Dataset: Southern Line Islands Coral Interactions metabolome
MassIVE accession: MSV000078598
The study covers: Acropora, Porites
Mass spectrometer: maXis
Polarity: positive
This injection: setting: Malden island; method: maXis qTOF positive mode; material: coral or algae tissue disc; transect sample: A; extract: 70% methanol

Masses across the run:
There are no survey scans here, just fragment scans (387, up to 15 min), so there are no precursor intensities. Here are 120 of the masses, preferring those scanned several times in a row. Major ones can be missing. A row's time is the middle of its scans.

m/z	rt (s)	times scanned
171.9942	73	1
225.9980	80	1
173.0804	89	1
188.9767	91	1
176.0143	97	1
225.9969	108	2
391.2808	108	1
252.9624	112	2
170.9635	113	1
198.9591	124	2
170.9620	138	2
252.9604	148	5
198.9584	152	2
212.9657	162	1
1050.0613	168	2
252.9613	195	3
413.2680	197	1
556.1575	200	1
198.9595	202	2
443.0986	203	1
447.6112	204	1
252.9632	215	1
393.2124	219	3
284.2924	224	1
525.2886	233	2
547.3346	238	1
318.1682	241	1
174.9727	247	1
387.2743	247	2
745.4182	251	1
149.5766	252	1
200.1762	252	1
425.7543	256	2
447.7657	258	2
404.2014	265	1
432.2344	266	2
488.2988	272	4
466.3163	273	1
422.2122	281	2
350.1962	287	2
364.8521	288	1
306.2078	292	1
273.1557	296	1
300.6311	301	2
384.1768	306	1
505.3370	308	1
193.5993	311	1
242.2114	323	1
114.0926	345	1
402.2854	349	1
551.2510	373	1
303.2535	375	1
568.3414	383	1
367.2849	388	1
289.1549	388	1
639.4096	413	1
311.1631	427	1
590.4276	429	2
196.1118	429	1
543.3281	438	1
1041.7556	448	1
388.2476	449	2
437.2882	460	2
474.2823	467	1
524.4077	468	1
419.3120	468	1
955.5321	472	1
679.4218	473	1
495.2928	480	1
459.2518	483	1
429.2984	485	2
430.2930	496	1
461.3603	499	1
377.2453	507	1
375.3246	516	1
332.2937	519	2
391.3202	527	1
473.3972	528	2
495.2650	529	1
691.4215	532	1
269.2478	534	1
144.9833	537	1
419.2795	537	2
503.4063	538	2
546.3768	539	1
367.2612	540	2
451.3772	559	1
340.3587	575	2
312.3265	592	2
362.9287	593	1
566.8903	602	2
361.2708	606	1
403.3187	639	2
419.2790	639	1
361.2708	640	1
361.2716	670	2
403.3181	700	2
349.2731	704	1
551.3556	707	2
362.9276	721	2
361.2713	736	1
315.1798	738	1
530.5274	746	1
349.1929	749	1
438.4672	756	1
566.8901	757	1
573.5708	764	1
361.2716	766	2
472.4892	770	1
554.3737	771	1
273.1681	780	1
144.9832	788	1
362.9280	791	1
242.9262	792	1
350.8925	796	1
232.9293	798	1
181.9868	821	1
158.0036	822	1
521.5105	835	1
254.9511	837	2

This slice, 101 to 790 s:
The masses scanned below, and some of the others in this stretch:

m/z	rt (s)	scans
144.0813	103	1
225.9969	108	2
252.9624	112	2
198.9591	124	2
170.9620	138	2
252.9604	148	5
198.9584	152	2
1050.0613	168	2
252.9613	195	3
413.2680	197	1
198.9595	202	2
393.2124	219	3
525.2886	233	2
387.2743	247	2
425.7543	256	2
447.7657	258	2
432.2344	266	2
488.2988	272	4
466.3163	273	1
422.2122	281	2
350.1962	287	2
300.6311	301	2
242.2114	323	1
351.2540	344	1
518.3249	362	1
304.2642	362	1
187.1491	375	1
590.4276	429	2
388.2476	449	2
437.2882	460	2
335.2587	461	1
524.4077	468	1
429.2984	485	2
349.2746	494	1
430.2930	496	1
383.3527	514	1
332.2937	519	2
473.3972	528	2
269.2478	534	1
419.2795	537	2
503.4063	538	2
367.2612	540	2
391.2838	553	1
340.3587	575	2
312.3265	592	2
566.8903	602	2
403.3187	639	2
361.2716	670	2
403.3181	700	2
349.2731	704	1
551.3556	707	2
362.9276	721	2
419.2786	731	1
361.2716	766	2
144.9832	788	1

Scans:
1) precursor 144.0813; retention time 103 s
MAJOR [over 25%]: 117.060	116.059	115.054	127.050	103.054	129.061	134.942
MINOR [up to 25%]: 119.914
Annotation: Composition C10H10N+; not identified further. Much of the strong signal is not assigned to this ion.

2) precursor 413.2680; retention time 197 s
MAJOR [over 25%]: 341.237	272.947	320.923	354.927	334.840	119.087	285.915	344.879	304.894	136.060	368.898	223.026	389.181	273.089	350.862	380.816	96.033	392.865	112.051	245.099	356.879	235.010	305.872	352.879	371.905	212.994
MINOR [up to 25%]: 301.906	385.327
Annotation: Ion formula probably C24H38NaO4+. Another ion of the same compound would help confirm this. Much of the strong signal is not assigned to this ion.

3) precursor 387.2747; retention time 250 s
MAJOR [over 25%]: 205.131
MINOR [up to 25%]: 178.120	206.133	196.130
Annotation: Composition C20H36N4NaO2+; not identified further.
Peak assignments: 178.120: C9H17NNaO+

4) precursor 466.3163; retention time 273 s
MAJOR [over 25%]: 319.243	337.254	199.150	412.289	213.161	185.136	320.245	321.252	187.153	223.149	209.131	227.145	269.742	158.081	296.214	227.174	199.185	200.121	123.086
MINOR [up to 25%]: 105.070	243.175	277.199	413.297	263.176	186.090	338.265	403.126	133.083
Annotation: Composition C26H44NO6+; not identified further. Class: Steroids and steroid derivatives.
Peak assignments: 412.289: C26H38NO3+ loss of 3 H2O; 338.265: C20H36NO3+; 337.254: C24H33O+; 319.243: C24H31+; 277.199: C14H29O5+; 243.175: C17H23O+; 227.145: C16H19O+; 223.149: C17H19+; 209.131: C16H17+; 199.150: C15H19+; 186.090: C12H12NO+; 158.081: C7H12NO3+; 105.070: C8H9+

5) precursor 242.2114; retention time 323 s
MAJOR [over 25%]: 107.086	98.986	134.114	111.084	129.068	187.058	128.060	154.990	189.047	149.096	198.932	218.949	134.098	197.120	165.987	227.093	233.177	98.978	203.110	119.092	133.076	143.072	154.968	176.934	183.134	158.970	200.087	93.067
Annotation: Ion formula probably C14H28NO2+. Much of the strong signal is not assigned to this ion.

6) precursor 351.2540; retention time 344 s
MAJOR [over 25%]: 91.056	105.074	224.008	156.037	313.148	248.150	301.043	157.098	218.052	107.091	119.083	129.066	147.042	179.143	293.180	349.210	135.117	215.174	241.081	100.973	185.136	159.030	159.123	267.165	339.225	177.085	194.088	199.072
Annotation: Ion formula probably C21H35O4+. Much of the strong signal is not assigned to this ion.

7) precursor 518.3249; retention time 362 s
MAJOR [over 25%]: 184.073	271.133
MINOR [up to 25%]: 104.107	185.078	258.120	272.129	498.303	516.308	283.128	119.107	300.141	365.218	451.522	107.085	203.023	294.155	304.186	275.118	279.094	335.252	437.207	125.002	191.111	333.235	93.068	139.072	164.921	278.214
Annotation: Composition C26H49NO7P+; not identified further. Class: Glycerophospholipids.
Peak assignments: 278.214: C17H28NO2+; 184.073: C5H15NO4P+; 119.107: C6H15O2+; 107.085: C8H11+; 104.107: C5H14NO+; 93.068: C7H9+

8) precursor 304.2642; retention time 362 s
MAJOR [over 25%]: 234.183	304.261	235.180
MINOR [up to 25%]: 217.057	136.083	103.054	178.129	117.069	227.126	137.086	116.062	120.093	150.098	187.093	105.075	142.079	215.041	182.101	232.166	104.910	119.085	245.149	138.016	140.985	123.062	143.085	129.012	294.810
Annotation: Ion formula probably C20H34NO+. Much of the strong signal is not assigned to this ion.

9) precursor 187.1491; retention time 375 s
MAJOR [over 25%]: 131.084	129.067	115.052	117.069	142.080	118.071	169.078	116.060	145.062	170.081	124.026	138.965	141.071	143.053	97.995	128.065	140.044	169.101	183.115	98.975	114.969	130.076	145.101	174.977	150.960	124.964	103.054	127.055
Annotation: Ion formula probably C14H19+. May be an in-source fragment. Much of the strong signal is not assigned to this ion.

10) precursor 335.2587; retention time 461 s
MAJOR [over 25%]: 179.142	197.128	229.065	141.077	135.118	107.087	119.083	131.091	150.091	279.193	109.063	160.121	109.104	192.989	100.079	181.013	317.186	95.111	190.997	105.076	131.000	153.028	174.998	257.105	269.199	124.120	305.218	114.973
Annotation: Ion formula probably C21H35O3+. Much of the strong signal is not assigned to this ion.

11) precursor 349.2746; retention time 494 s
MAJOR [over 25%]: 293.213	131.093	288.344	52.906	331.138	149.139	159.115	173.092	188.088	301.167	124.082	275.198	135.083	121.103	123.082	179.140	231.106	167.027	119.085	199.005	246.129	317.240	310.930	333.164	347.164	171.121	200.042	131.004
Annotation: Ion formula probably C22H37O3+. This scan alone may not settle the call. Much of the strong signal is not assigned to this ion.

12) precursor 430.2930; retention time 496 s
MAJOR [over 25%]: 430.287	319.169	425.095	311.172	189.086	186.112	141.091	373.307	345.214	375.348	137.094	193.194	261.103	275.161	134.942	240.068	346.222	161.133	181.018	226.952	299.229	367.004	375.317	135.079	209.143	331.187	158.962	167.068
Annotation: Ion formula probably C24H41NNaO4+. Another ion of the same compound would help confirm this. Much of the strong signal is not assigned to this ion.

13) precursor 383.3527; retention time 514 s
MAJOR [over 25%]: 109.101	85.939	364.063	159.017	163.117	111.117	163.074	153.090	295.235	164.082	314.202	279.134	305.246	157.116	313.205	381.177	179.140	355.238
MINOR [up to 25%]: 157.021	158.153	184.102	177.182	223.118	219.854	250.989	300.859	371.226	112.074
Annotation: Ion formula probably C24H47O3+. This scan alone may not settle the call. Much of the strong signal is not assigned to this ion.

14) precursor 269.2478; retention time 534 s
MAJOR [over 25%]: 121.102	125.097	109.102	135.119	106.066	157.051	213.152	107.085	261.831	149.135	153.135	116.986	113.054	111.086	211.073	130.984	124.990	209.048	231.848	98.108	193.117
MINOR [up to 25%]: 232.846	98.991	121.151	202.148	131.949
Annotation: Ion formula probably C17H33O2+. Much of the strong signal is not assigned to this ion.

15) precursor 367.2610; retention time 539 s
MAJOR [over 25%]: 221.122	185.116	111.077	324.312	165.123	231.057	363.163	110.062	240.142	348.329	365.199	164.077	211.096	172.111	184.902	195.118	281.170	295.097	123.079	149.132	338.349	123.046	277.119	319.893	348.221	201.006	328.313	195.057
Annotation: Ion formula probably C23H36NaO2+. Another ion of the same compound would help confirm this. Much of the strong signal is not assigned to this ion.

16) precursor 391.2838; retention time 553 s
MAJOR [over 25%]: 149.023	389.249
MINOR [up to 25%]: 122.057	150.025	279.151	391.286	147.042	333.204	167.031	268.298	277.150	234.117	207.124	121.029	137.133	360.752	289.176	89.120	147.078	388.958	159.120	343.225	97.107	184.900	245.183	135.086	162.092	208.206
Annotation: Composition C24H39O4+; not identified further. Class: Benzene and substituted derivatives.
Peak assignments: 391.286: precursor; 343.225: C22H31O3+; 333.204: C20H29O4+ loss of C4H10; 149.023: C8H5O3+; 137.133: C10H17+; 121.029: C7H5O2+

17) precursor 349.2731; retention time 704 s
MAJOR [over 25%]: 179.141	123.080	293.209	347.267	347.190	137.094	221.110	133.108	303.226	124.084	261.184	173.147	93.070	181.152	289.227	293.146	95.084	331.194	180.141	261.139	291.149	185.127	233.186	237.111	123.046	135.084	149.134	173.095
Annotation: Ion formula probably C22H37O3+. Much of the strong signal is not assigned to this ion.

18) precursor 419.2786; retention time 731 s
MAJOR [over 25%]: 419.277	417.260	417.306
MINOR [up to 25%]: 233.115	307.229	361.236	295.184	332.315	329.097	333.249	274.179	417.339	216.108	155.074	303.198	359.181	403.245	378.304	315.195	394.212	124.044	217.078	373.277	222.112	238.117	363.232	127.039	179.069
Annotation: Ion formula probably C25H39O5+.

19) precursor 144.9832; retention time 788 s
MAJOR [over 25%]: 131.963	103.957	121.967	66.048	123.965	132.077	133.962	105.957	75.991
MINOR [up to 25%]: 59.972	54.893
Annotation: Likely inorganic or metal-containing ion.

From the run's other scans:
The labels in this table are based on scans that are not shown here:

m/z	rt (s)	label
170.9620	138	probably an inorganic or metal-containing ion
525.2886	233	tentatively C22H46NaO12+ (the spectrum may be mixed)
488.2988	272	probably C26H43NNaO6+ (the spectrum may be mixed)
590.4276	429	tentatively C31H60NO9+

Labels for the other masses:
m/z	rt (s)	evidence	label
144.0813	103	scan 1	probably C10H10N+ (the spectrum may be mixed)
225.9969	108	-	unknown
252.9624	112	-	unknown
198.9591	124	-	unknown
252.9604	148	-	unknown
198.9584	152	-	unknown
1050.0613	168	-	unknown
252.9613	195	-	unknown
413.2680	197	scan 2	tentatively C24H38NaO4+ (the spectrum may be mixed)
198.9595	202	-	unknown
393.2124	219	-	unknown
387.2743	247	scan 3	C20H36N4NaO2+
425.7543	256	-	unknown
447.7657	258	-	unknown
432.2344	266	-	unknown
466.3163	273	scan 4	C26H44NO6+
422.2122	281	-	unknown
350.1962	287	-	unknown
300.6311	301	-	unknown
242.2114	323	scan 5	tentatively C14H28NO2+ (the spectrum may be mixed)
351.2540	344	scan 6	tentatively C21H35O4+ (the spectrum may be mixed)
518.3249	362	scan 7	C26H49NO7P+
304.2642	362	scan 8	tentatively C20H34NO+ (the spectrum may be mixed)
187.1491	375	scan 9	tentatively C14H19+ (the spectrum may be mixed)
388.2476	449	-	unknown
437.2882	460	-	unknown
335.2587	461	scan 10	tentatively C21H35O3+ (the spectrum may be mixed)
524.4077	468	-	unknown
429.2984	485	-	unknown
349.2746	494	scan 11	tentatively C22H37O3+ (the spectrum may be mixed)
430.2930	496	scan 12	tentatively C24H41NNaO4+ (the spectrum may be mixed)
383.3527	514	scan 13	tentatively C24H47O3+ (the spectrum may be mixed)
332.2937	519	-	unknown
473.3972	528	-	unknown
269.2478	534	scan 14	tentatively C17H33O2+ (the spectrum may be mixed)
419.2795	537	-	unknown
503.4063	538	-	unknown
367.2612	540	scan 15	tentatively C23H36NaO2+ (the spectrum may be mixed)
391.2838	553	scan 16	C24H39O4+
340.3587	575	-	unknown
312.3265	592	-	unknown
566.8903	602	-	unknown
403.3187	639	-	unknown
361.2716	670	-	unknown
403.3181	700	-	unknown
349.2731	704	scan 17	tentatively C22H37O3+ (the spectrum may be mixed)
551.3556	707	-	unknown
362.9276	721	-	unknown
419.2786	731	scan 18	tentatively C25H39O5+
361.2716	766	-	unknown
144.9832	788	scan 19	probably an inorganic or metal-containing ion